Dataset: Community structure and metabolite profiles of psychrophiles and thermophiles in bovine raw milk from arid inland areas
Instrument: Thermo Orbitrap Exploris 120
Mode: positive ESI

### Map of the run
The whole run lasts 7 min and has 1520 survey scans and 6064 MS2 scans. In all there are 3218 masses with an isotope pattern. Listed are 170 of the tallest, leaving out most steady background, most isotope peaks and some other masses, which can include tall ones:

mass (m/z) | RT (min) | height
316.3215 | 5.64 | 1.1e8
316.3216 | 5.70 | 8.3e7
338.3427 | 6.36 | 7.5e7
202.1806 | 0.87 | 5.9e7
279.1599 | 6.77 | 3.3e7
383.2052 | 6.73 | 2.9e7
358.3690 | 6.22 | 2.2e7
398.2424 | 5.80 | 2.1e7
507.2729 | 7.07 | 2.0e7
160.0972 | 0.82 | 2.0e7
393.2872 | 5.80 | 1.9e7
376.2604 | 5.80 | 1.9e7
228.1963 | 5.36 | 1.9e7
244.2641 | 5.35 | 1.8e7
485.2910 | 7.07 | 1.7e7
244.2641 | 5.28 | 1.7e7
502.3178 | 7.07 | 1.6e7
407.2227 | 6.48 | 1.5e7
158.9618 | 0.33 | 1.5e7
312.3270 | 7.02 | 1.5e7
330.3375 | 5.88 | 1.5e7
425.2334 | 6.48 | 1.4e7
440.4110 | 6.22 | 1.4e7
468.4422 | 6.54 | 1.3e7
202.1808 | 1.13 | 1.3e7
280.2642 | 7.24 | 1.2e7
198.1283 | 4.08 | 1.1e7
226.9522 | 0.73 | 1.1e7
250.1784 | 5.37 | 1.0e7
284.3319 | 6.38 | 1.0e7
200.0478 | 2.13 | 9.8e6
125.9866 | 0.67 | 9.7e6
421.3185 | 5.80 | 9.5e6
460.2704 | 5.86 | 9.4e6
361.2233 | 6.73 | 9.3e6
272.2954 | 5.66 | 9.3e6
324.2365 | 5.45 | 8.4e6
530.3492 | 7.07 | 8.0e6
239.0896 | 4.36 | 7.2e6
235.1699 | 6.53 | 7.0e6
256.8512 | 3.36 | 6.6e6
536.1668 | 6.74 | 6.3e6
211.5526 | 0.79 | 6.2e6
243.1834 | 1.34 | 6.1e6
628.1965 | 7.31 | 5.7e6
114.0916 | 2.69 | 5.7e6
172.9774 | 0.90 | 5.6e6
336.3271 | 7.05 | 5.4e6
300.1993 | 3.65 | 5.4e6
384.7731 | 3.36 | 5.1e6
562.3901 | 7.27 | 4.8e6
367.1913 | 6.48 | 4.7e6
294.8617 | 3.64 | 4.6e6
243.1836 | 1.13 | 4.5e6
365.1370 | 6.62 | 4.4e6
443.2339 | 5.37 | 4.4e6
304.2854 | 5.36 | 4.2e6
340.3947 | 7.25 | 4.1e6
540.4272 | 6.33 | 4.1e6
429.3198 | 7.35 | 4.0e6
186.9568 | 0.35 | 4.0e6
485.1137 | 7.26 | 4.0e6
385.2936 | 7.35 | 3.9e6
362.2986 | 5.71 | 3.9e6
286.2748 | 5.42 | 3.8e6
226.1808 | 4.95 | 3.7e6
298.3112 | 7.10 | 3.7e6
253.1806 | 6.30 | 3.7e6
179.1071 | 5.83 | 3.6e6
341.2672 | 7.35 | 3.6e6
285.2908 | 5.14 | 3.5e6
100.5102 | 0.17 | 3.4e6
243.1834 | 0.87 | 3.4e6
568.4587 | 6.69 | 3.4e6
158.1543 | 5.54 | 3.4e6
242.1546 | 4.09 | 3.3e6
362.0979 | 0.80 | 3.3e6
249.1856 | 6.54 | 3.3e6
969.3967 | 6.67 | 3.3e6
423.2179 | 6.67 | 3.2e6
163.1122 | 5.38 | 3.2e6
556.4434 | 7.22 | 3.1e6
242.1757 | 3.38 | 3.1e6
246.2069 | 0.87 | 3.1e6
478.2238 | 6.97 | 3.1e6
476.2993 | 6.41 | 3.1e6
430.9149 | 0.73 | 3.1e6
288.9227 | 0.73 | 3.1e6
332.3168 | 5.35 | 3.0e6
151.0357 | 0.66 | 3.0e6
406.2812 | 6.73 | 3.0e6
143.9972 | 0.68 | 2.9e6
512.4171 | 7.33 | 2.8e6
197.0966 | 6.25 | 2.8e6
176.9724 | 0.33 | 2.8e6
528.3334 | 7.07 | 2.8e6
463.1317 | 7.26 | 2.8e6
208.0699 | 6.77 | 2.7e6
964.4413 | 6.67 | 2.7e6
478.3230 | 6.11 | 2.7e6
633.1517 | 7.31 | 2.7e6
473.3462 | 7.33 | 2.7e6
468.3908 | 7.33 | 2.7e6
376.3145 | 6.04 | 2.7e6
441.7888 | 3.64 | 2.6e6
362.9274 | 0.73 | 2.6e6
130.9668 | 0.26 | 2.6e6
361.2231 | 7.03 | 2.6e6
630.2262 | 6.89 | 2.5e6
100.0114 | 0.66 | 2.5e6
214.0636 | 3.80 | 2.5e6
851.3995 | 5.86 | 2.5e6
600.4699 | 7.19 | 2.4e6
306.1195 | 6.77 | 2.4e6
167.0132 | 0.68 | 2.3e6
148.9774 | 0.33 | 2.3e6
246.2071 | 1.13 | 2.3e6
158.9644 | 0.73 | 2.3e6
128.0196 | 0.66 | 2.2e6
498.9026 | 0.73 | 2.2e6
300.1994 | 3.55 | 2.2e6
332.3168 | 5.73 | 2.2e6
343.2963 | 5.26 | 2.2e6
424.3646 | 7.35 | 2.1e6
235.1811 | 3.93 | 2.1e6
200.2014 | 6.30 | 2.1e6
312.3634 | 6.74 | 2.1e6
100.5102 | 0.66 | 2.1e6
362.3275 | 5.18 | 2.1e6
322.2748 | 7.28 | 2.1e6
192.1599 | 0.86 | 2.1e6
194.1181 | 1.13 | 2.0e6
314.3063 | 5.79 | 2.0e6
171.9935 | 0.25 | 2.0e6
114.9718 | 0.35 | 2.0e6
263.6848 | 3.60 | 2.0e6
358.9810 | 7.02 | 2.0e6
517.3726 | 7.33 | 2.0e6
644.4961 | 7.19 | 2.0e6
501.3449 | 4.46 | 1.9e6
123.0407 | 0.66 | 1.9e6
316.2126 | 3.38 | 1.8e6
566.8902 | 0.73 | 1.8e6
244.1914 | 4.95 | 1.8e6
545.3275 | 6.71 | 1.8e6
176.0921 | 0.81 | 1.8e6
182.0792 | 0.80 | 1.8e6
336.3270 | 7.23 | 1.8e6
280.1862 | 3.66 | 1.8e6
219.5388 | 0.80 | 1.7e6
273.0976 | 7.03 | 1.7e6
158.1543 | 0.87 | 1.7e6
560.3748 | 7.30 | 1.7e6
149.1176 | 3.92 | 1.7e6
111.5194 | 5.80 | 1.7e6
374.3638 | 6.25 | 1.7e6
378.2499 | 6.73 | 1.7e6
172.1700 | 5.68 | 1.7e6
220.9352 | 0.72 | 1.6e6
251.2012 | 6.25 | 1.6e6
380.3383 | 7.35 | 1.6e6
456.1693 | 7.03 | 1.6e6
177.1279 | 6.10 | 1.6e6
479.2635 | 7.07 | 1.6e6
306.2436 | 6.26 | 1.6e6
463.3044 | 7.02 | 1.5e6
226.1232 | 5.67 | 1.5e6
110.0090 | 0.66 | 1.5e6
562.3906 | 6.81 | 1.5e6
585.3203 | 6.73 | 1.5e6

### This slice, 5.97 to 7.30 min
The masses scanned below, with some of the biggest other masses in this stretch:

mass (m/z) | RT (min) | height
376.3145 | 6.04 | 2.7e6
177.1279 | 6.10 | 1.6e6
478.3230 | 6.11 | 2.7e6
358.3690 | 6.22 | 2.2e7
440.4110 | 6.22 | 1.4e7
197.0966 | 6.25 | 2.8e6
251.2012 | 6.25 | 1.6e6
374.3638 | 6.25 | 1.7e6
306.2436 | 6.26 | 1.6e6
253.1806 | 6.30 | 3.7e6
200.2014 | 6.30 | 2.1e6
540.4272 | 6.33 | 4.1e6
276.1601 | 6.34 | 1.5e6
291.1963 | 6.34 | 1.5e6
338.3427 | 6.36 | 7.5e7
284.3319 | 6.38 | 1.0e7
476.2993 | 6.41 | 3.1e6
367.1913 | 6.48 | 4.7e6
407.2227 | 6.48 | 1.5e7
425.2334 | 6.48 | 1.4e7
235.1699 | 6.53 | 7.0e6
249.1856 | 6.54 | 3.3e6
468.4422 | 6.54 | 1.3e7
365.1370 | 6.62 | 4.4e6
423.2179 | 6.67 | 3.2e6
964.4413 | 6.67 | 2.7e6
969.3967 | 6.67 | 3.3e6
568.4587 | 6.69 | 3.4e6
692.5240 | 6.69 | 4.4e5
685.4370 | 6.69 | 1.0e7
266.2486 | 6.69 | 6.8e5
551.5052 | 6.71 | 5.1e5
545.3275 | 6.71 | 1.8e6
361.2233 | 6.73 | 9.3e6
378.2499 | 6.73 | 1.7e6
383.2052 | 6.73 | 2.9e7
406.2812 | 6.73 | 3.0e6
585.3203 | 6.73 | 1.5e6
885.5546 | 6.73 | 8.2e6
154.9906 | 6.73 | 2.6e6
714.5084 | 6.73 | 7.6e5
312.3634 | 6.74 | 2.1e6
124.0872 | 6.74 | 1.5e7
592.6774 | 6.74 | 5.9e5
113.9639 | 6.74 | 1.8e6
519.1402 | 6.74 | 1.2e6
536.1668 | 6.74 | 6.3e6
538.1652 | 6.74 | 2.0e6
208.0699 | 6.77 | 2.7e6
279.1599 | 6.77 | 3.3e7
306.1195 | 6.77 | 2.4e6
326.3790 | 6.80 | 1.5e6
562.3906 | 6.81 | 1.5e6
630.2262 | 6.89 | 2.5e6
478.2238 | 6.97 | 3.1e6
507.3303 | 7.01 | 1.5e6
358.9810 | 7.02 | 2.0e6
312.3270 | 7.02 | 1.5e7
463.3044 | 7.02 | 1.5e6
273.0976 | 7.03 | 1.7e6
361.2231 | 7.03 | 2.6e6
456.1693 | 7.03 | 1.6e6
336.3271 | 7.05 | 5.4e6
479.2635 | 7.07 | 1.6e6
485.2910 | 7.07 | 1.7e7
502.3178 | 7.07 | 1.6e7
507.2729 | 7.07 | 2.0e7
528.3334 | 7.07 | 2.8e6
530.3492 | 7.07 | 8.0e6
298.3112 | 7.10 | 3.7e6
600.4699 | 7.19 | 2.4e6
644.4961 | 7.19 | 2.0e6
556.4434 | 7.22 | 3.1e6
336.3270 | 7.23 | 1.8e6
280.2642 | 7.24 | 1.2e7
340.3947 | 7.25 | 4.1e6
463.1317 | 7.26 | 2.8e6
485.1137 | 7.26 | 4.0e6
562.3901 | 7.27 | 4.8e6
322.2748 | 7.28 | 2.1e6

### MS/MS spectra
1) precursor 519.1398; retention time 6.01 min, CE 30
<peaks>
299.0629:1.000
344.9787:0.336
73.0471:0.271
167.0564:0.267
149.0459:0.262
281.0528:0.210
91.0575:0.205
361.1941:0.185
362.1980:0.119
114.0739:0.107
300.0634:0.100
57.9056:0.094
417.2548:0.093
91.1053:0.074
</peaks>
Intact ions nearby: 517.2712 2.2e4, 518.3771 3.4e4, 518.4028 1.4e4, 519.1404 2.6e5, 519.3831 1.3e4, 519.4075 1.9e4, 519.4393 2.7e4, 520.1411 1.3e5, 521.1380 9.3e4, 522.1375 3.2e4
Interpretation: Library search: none. Formula: undetermined. Small ions: 167.0564 C6H7N4O2+, 149.0459 C6H5N4O+.

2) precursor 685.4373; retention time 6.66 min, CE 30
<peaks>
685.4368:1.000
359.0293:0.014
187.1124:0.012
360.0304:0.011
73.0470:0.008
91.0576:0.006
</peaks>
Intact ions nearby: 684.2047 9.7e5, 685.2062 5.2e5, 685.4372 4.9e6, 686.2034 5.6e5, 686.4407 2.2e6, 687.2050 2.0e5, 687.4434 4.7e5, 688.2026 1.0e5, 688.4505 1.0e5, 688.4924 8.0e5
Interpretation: Likely siloxane background ion. This scan alone may not settle the call. (p = 0.93)

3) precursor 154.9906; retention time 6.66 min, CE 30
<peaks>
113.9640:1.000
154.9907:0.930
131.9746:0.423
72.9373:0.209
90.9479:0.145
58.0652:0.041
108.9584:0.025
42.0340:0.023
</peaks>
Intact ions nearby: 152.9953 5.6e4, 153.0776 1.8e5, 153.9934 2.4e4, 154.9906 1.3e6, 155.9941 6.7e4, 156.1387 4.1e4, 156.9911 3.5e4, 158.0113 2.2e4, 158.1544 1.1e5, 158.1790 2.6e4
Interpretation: Likely inorganic or metal-containing ion. (p = 0.80)

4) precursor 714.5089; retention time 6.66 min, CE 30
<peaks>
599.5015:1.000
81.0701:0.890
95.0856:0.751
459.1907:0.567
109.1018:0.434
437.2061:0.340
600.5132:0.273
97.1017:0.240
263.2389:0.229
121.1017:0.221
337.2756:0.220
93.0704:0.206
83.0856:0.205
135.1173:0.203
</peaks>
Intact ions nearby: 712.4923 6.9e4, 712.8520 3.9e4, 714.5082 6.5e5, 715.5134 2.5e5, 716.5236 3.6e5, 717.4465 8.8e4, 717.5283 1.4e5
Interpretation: Tentative composition C37H74NNaO8P+. Another ion of the same compound would help confirm this. (p = 0.81).
Assigned peaks: 600.5132 = C35H71NO4P+ (loss of C2H3NaO4); 337.2756 = C21H37O3+; 135.1173 = C10H15+; 121.1017 = C9H13+; 109.1018 = C8H13+; 97.1017 = C7H13+; 95.0856 = C7H11+; 93.0704 = C7H9+; 83.0856 = C6H11+; 81.0701 = C6H9+

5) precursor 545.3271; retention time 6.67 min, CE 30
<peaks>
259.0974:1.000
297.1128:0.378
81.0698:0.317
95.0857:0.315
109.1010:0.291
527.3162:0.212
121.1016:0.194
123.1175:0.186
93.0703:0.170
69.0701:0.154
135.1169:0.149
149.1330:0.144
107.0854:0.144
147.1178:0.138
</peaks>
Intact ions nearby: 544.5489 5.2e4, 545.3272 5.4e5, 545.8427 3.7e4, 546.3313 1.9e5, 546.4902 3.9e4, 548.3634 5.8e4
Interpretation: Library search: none. Formula: undetermined. Losses from the precursor: H2O to 527.3162. Small ions: 149.1330 C11H17+, 135.1169 C10H15+, 123.1175 C9H15+, 121.1016 C9H13+, 109.1010 C8H13+, 107.0854 C8H11+, 95.0857 C7H11+, 93.0703 C7H9+, 81.0698 C6H9+, 69.0701 C5H9+.

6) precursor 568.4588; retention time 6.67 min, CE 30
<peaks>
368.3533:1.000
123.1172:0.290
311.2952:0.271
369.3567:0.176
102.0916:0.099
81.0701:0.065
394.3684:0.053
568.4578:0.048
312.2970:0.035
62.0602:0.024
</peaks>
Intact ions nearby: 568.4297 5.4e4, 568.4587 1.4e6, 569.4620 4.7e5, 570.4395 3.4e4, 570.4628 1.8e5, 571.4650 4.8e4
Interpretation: The ion is C33H62NO6+. (p = 0.99). Likely class: Fatty Acyls.
Assigned peaks: 568.4578 = C33H62NO6+ (precursor); 394.3684 = C25H48NO2+ (loss of C8H14O4); 368.3533 = C23H46NO2+; 311.2952 = C20H39O2+; 123.1172 = C9H15+; 102.0916 = C5H12NO+; 81.0701 = C6H9+

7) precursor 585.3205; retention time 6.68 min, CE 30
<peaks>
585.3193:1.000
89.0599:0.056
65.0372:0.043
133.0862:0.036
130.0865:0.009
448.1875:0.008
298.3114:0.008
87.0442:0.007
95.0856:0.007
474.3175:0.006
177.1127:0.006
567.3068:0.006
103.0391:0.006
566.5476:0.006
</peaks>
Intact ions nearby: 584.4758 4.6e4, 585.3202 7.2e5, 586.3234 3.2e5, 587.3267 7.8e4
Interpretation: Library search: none. Formula: undetermined. Small ions: 133.0862 C6H13O3+, 130.0865 C6H12NO2+, 103.0391 C4H7O3+, 95.0856 C7H11+, 89.0599 C4H9O2+, 87.0442 C4H7O2+.

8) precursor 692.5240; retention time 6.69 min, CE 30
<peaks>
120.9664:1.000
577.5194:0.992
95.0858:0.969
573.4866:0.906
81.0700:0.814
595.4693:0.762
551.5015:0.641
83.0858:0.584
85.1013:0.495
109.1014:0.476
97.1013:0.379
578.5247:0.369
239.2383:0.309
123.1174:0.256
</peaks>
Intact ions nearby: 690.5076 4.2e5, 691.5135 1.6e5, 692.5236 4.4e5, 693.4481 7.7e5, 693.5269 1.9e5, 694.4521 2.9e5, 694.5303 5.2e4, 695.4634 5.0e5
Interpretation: The ion is C37H75NO8P+. (p = 0.99). Likely class: Glycerophospholipids.
Assigned peaks: 239.2383 = C16H31O+; 123.1174 = C9H15+; 109.1014 = C8H13+; 97.1013 = C7H13+; 95.0858 = C7H11+; 85.1013 = C6H13+; 83.0858 = C6H11+; 81.0700 = C6H9+

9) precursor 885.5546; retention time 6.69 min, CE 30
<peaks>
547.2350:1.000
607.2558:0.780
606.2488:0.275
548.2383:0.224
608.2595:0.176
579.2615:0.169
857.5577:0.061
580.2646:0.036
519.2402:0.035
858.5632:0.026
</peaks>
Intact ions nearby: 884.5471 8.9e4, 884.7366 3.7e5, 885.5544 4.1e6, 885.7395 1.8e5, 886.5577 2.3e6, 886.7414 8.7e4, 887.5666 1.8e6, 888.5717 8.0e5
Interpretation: [M+H]+ of C55H72N4O6; a weak lead is Pheophytin-b, C=Cc1c(C)c2cc3nc(c4c5[nH]c(cc6nc(cc1[nH]2)C(C=O)=C6CC)c(C)c5C(=O)C4C(=O)OC)C(CCC(=O)OCC=C(C)CCCC(C)CCCC(C)CCCC(C)C)C3C or something close to it. (p = 0.65). Likely class: Tetrapyrroles and derivatives.
Assigned peaks: 857.5577 = C54H73N4O5+ (loss of CO); 607.2558 = C35H35N4O6+; 606.2488 = C35H34N4O6+•; 579.2615 = C34H35N4O5+; 547.2350 = C33H31N4O4+

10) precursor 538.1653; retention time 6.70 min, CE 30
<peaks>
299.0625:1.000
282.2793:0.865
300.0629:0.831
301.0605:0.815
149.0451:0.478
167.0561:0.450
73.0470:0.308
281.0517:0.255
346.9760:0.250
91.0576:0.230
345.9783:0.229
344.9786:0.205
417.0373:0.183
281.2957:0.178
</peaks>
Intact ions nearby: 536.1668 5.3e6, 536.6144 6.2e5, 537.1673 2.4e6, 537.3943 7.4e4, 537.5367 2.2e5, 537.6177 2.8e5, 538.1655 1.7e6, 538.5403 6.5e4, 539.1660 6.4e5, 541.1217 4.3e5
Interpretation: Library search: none. Formula: undetermined. Small ions: 149.0451 C5H9O5+.

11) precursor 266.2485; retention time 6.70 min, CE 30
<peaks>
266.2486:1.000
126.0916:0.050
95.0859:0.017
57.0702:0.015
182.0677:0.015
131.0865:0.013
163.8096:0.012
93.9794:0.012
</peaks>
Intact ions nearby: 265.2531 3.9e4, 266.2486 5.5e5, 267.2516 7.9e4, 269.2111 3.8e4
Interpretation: The ion is C17H32NO+. (p = 0.99).
Assigned peaks: 266.2486 = C17H32NO+ (precursor); 131.0865 = C10H11+; 126.0916 = C7H12NO+ (loss of C10H20); 95.0859 = C7H11+ (loss of C10H21NO); 57.0702 = C4H9+

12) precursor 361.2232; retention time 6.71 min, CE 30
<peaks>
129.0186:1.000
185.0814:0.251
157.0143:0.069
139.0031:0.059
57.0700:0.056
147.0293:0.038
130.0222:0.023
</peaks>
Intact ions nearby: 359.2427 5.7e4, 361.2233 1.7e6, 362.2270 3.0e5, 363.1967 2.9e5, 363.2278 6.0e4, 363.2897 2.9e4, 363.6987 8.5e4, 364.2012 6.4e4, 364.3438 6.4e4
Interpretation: Level 2: Tributyl citrate | C18H32O7 | [M+H]+ | CCCCOC(=O)CC(O)(CC(=O)OCCCC)C(=O)OCCCC. Belongs to Organic acids and derivatives > Carboxylic acids and derivatives.
Assigned peaks: 185.0814 = C9H13O4+ (loss of C9H20O3); 157.0143 = C6H5O5+; 129.0186 = C5H5O4+; 57.0700 = C4H9+

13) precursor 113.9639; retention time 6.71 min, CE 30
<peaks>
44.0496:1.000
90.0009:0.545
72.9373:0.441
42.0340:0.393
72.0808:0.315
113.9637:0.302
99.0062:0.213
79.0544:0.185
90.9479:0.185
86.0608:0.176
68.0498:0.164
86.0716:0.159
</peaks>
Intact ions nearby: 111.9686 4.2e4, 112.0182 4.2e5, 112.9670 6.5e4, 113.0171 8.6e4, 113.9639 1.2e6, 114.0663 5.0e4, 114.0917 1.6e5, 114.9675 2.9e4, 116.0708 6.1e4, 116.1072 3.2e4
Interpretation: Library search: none. Formula: undetermined.

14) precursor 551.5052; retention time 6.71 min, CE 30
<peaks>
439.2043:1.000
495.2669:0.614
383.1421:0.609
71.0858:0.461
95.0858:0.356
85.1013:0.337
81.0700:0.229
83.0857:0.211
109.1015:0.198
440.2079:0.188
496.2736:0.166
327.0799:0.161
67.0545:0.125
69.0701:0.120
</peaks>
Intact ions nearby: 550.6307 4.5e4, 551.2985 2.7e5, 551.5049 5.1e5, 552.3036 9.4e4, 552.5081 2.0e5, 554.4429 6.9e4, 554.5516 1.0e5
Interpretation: The ion is C35H67O4+.

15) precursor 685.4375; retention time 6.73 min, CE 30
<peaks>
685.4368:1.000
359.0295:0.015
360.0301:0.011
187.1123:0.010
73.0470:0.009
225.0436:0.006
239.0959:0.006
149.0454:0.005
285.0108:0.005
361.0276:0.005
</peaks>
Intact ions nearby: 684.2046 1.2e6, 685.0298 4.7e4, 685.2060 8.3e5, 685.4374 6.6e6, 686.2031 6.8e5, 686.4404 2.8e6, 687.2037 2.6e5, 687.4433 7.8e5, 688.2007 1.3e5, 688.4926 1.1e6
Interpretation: Likely siloxane background ion. (p = 0.95)

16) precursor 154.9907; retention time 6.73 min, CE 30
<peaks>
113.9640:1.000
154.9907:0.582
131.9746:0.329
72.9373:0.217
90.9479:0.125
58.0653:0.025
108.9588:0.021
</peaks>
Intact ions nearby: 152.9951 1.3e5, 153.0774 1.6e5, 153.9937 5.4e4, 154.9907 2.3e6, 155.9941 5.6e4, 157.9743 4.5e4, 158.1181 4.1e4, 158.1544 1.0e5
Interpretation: Likely inorganic or metal-containing ion. (p = 0.80)

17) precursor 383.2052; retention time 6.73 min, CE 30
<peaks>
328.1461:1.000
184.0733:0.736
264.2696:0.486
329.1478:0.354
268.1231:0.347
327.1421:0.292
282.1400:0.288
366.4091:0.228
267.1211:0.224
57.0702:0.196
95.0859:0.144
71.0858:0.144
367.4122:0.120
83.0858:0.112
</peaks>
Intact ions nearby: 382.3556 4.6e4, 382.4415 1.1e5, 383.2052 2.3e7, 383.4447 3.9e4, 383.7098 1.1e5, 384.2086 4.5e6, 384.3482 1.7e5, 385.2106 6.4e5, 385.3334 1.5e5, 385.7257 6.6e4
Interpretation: Comes out with scan 12, and together they fit one molecule, C18H32O7, as [M+H]+ there and [M+Na]+ here. From this scan alone: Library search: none. Formula: undetermined. Losses from the precursor: C4H8 to 327.1421. Small ions: 95.0859 C7H11+, 83.0858 C6H11+, 71.0858 C5H11+, 57.0702 C4H9+.

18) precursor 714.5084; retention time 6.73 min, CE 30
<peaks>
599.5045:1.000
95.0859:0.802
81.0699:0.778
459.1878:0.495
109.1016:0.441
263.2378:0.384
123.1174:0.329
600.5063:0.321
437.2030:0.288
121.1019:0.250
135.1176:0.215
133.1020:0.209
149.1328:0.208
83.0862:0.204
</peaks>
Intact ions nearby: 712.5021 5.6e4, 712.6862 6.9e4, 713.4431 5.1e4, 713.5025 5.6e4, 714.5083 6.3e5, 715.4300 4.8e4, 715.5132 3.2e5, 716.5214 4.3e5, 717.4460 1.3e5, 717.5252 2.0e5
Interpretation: Tentative composition C37H74NNaO8P+. Another ion of the same compound would help confirm this. (p = 0.84).
Assigned peaks: 263.2378 = C18H31O+; 149.1328 = C11H17+; 135.1176 = C10H15+; 133.1020 = C10H13+; 123.1174 = C9H15+; 121.1019 = C9H13+; 109.1016 = C8H13+; 95.0859 = C7H11+; 83.0862 = C6H11+; 81.0699 = C6H9+

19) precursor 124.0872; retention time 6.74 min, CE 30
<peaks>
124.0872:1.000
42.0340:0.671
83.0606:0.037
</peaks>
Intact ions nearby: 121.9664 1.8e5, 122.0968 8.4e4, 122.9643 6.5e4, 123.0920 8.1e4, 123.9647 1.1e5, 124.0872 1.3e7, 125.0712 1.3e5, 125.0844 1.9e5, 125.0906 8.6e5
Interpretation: Likely formula C6H9N3 ([M+H]+, ion C6H10N3+). (p = 0.92).
Assigned peaks: 124.0872 = C6H10N3+ (precursor); 83.0606 = C4H7N2+ (loss of C2H3N); 42.0340 = C2H4N+ (loss of C4H6N2)
Candidates for C6H9N3 [M+H]+, with the chance of each: 43% 2,4,6-trimethyl-1,3,5-triazine, Cc1nc(C)nc(C)n1; 10% 3,3'-Iminobispropanenitrile, N#CCCNCCC#N; 3% 2,5-dimethylpyrimidin-4-amine, Cc1ncc(C)c(N)n1; 44% other

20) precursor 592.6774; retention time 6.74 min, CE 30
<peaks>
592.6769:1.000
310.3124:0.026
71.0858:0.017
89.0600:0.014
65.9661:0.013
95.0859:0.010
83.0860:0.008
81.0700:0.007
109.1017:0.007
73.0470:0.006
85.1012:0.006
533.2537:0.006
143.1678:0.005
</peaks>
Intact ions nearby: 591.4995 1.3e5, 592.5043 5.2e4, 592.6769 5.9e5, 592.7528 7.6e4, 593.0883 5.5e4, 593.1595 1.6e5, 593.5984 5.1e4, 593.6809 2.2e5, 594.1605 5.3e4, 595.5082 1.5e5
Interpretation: Likely siloxane background ion. This scan alone may not settle the call. (p = 0.93)

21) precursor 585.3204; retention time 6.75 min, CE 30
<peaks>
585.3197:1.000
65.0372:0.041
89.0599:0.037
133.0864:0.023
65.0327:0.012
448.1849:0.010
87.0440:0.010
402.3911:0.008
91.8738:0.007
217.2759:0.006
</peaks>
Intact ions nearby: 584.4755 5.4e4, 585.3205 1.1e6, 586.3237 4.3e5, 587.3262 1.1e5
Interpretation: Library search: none. Formula: undetermined. Small ions: 133.0864 C6H13O3+, 89.0599 C4H9O2+, 87.0440 C4H7O2+.

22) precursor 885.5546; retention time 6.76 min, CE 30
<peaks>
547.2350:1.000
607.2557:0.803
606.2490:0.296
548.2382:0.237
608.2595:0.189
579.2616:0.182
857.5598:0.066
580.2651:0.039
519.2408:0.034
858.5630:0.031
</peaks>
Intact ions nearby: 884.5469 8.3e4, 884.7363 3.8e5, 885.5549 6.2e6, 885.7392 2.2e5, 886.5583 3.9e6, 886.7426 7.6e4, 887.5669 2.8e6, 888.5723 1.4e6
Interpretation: [M+H]+ of C55H72N4O6; a weak lead is Pheophytin-b, C=Cc1c(C)c2cc3nc(c4c5[nH]c(cc6nc(cc1[nH]2)C(C=O)=C6CC)c(C)c5C(=O)C4C(=O)OC)C(CCC(=O)OCC=C(C)CCCC(C)CCCC(C)CCCC(C)C)C3C or something close to it. (p = 0.65). Likely class: Tetrapyrroles and derivatives.
Assigned peaks: 857.5598 = C54H73N4O5+ (loss of CO); 607.2557 = C35H35N4O6+; 606.2490 = C35H34N4O6+•; 579.2616 = C34H35N4O5+; 547.2350 = C33H31N4O4+

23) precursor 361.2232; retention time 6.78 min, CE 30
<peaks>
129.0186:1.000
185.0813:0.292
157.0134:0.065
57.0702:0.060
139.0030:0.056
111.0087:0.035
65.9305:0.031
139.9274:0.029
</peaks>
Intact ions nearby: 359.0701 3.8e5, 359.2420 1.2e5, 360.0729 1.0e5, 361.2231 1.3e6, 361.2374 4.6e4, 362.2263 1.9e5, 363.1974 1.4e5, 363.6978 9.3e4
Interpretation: Putatively Tributyl citrate (C18H32O7, [M+H]+): CCCCOC(=O)CC(O)(CC(=O)OCCCC)C(=O)OCCCC.
Assigned peaks: 185.0813 = C9H13O4+ (loss of C9H20O3); 157.0134 = C6H5O5+; 129.0186 = C5H5O4+; 111.0087 = C5H3O3+; 57.0702 = C4H9+

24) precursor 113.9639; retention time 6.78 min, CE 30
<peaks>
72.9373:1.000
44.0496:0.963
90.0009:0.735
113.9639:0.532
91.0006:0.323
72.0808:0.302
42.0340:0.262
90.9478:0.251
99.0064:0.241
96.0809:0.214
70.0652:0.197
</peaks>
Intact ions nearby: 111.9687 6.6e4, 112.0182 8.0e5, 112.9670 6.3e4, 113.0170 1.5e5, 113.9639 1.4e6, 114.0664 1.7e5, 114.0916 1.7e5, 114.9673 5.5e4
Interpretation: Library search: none. Formula: undetermined.

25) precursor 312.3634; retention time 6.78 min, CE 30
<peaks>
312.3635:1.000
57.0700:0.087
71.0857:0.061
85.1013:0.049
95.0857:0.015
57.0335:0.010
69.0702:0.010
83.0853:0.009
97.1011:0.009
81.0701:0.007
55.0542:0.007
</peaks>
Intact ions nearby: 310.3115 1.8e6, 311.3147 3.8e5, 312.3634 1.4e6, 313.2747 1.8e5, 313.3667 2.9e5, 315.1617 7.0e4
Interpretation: Tentative composition C21H46N+. (p = 0.76).
Assigned peaks: 312.3635 = C21H46N+ (precursor); 97.1011 = C7H13+; 85.1013 = C6H13+; 83.0853 = C6H11+; 71.0857 = C5H11+; 69.0702 = C5H9+; 57.0700 = C4H9+; 55.0542 = C4H7+

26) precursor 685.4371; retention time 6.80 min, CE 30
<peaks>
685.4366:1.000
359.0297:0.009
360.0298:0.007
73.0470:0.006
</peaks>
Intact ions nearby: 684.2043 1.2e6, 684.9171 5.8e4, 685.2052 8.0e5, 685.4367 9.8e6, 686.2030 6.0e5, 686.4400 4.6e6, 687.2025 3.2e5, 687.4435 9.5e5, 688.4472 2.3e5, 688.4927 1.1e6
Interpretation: Likely siloxane background ion. This scan alone may not settle the call. (p = 0.93)

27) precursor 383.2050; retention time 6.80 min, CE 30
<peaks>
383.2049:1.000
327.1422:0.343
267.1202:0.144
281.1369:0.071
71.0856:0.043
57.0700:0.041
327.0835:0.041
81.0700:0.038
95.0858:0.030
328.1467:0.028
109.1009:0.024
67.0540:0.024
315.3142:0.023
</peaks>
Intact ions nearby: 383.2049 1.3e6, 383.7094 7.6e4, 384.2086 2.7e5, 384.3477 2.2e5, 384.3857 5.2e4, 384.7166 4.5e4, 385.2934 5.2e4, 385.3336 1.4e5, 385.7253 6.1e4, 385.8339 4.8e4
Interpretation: Appears at about the same time as scan 12, and the two masses fit one molecule, C18H32O7, as [M+H]+ there and [M+Na]+ here. [M+Na]+ of C18H32O7, probably Tributyl citrate, CCCCOC(=O)CC(O)(CC(=O)OCCCC)C(=O)OCCCC. (p = 0.86). Likely class: Carboxylic acids and derivatives.
Assigned peaks: 383.2049 = C18H32NaO7+ (precursor); 327.1422 = C14H24NaO7+ (loss of C4H8); 281.1369 = C13H22NaO5+ (loss of C5H10O2); 267.1202 = C12H20NaO5+ (loss of C6H12O2); 109.1009 = C8H13+; 95.0858 = C7H11+; 81.0700 = C6H9+; 71.0856 = C5H11+; 67.0540 = C5H7+; 57.0700 = C4H9+
Candidates for C18H32O7 [M+Na]+, with the chance of each: 86% Tributyl citrate, CCCCOC(=O)CC(O)(CC(=O)OCCCC)C(=O)OCCCC; 6% tris(2-methylpropyl) 2-hydroxypropane-1,2,3-tricarboxylate, CC(C)COC(=O)CC(O)(CC(=O)OCC(C)C)C(=O)OCC(C)C; 8% other

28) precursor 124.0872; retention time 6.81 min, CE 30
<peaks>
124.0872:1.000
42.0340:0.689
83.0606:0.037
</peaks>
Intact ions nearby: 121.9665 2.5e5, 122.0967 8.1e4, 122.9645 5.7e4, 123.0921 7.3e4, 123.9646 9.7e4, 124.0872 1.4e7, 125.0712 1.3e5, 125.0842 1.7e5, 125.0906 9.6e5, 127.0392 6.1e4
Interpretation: Likely formula C6H9N3 ([M+H]+, ion C6H10N3+). (p = 0.92).
Assigned peaks: 124.0872 = C6H10N3+ (precursor); 83.0606 = C4H7N2+ (loss of C2H3N); 42.0340 = C2H4N+ (loss of C4H6N2)
Candidates for C6H9N3 [M+H]+, with the chance of each: 43% 2,4,6-trimethyl-1,3,5-triazine, Cc1nc(C)nc(C)n1; 10% 3,3'-Iminobispropanenitrile, N#CCCNCCC#N; 3% 2,5-dimethylpyrimidin-4-amine, Cc1ncc(C)c(N)n1; 44% other

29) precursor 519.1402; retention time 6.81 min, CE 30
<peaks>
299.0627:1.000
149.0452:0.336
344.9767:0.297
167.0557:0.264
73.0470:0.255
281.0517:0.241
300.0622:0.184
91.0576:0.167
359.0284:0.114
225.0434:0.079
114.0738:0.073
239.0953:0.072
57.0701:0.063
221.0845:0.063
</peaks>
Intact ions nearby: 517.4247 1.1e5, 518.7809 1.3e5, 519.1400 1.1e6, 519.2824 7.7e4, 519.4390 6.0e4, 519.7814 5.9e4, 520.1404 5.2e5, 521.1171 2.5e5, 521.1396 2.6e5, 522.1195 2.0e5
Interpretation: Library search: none. Formula: undetermined. Small ions: 149.0452 C5H9O5+, 57.0701 C4H9+.

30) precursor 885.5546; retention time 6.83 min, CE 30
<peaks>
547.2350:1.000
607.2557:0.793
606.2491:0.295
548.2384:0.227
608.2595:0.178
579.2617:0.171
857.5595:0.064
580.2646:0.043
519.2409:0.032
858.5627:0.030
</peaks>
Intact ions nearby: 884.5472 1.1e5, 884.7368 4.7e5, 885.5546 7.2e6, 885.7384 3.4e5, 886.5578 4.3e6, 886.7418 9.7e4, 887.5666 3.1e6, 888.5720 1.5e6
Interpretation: [M+H]+ of C55H72N4O6; a weak lead is Pheophytin-b, C=Cc1c(C)c2cc3nc(c4c5[nH]c(cc6nc(cc1[nH]2)C(C=O)=C6CC)c(C)c5C(=O)C4C(=O)OC)C(CCC(=O)OCC=C(C)CCCC(C)CCCC(C)CCCC(C)C)C3C or something close to it. (p = 0.65). Likely class: Tetrapyrroles and derivatives.
Assigned peaks: 857.5595 = C54H73N4O5+ (loss of CO); 607.2557 = C35H35N4O6+; 606.2491 = C35H34N4O6+•; 579.2617 = C34H35N4O5+; 547.2350 = C33H31N4O4+

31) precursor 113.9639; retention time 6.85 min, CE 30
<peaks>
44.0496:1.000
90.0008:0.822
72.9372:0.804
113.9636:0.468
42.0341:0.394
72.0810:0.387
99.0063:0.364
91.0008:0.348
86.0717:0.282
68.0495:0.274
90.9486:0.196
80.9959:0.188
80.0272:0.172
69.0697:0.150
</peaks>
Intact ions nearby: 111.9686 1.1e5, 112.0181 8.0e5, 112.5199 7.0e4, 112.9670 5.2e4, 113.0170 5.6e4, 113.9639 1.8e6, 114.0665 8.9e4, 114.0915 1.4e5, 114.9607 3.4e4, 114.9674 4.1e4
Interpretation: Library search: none. Formula: undetermined.

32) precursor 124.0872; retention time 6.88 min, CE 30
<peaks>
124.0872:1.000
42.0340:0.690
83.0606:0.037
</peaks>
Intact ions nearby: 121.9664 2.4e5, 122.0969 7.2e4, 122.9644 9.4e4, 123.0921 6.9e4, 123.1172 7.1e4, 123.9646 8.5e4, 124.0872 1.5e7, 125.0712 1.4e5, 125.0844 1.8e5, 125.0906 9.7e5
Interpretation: Likely formula C6H9N3 ([M+H]+, ion C6H10N3+). (p = 0.92).
Assigned peaks: 124.0872 = C6H10N3+ (precursor); 83.0606 = C4H7N2+ (loss of C2H3N); 42.0340 = C2H4N+ (loss of C4H6N2)
Candidates for C6H9N3 [M+H]+, with the chance of each: 43% 2,4,6-trimethyl-1,3,5-triazine, Cc1nc(C)nc(C)n1; 10% 3,3'-Iminobispropanenitrile, N#CCCNCCC#N; 3% 2,5-dimethylpyrimidin-4-amine, Cc1ncc(C)c(N)n1; 44% other

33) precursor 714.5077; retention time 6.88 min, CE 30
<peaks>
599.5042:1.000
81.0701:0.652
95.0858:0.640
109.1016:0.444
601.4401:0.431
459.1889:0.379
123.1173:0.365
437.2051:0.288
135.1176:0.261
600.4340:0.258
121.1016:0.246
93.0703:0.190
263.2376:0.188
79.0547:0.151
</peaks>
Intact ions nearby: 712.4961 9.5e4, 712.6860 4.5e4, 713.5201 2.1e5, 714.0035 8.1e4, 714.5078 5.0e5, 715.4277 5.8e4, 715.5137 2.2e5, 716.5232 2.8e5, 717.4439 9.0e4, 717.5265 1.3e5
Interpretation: The ion is C37H74NNaO8P+. (p = 0.93). Likely class: Glycerophospholipids. Another ion of the same compound would help confirm this.
Assigned peaks: 263.2376 = C18H31O+; 135.1176 = C10H15+; 123.1173 = C9H15+; 121.1016 = C9H13+; 109.1016 = C8H13+; 95.0858 = C7H11+; 93.0703 = C7H9+; 81.0701 = C6H9+; 79.0547 = C6H7+

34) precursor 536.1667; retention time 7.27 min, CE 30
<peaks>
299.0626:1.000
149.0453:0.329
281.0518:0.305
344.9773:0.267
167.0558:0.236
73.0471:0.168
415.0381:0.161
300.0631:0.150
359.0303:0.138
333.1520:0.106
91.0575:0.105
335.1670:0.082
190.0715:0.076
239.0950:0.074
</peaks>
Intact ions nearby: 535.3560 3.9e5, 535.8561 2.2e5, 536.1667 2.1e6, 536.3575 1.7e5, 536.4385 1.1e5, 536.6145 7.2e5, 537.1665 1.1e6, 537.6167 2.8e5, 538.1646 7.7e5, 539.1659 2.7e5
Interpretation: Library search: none. Formula: undetermined. Small ions: 149.0453 C5H9O5+.

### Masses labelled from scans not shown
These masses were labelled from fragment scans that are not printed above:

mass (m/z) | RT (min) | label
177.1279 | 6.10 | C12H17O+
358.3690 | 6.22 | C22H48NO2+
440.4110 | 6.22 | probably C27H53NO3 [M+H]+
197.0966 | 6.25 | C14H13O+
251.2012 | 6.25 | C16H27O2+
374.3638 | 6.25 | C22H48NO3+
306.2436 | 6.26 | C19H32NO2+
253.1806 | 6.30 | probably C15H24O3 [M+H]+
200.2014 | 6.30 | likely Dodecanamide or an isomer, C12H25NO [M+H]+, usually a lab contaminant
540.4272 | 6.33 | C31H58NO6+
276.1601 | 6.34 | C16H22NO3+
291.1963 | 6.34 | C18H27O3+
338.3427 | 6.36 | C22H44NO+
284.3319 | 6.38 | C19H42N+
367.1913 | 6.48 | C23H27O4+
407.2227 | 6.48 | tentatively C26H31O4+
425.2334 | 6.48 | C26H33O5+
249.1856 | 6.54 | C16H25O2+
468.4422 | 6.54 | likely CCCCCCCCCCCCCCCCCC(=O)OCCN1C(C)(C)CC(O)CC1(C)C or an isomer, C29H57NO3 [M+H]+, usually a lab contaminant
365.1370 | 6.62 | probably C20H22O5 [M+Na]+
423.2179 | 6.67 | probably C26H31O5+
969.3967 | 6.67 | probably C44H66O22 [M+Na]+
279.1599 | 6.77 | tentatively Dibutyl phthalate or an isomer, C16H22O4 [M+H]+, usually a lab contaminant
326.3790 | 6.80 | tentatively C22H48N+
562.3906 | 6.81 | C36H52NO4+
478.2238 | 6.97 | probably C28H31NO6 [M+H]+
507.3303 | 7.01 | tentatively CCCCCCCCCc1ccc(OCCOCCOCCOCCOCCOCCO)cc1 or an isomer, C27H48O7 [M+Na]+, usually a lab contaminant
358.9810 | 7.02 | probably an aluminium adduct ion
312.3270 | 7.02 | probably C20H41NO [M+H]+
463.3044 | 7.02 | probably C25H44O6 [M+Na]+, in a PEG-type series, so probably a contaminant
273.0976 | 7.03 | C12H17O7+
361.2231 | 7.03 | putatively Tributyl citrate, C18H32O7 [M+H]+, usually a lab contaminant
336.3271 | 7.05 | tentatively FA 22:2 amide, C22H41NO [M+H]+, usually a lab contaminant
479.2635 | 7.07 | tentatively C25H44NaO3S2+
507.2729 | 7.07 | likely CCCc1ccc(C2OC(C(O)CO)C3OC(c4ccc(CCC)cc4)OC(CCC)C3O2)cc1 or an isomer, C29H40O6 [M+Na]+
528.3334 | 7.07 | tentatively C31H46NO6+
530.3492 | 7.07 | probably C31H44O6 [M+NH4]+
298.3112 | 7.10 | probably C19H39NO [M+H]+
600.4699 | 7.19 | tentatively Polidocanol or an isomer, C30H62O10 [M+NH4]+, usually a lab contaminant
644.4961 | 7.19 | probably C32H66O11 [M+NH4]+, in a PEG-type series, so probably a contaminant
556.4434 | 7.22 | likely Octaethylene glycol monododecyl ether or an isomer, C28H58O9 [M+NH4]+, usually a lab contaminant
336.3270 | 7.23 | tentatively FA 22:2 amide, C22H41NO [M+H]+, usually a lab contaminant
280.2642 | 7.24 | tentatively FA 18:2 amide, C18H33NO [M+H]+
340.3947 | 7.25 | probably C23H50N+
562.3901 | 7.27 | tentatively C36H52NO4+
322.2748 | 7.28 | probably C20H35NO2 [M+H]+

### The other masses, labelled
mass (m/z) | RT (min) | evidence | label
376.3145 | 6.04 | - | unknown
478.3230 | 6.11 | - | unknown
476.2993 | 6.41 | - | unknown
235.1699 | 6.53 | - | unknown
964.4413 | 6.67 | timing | probably [M+NH4]+ of the molecule that gives 969.3967 (C44H66O22)
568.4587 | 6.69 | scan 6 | C33H62NO6+
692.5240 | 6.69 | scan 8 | C37H75NO8P+
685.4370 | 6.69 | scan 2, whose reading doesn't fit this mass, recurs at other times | unknown (perhaps background, or a peak's tail)
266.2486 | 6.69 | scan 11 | C17H32NO+
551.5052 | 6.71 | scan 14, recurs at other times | probably C35H67O4+ (perhaps background, or a peak's tail)
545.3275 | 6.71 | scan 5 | unknown
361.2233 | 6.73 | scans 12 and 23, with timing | probably [M+H]+ of the molecule that gives 383.2052 (likely Tributyl citrate), usually a lab contaminant
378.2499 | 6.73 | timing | probably [M+NH4]+ of the molecule that gives 383.2052 (likely Tributyl citrate), usually a lab contaminant
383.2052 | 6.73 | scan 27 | likely Tributyl citrate, C18H32O7 [M+Na]+, usually a lab contaminant
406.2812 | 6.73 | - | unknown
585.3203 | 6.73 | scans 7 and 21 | unknown
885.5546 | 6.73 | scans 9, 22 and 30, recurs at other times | tentatively Pheophytin-b or an isomer, C55H72N4O6 [M+H]+ (perhaps background, or a peak's tail)
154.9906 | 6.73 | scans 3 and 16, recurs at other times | probably an inorganic or metal-containing ion (perhaps background, or a peak's tail)
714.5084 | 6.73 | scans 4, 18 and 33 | tentatively C37H74NNaO8P+
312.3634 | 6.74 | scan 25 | tentatively C21H46N+
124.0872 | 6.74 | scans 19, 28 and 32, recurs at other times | probably C6H9N3 [M+H]+ (perhaps background, or a peak's tail)
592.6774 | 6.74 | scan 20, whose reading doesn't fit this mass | unknown
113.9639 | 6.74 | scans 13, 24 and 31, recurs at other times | unknown (perhaps background, or a peak's tail)
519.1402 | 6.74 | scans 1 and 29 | unknown
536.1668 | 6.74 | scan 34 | unknown
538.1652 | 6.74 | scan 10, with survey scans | probably an isotope peak of 536.1668
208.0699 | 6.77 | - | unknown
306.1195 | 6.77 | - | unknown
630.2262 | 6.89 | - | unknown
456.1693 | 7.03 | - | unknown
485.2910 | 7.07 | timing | probably [M+H]+ of the molecule that gives 507.2729 (C29H40O6)
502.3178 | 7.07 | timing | probably [M+NH4]+ of the molecule that gives 507.2729 (C29H40O6)
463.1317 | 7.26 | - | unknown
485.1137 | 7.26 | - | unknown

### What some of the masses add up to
- At 6.67 min, 2 masses probably come from one molecule, C44H66O22: 969.3967 [M+Na]+ and 964.4413 [M+NH4]+.
- At 6.73 min, 3 masses probably come from one molecule, likely Tributyl citrate (C18H32O7), usually a lab contaminant: 383.2052 [M+Na]+, 361.2233 [M+H]+ and 378.2499 [M+NH4]+.
- At 7.07 min, 3 masses probably come from one molecule, likely CCCc1ccc(C2OC(C(O)CO)C3OC(c4ccc(CCC)cc4)OC(CCC)C3O2)cc1 or an isomer (C29H40O6): 507.2729 [M+Na]+, 485.2910 [M+H]+ and 502.3178 [M+NH4]+.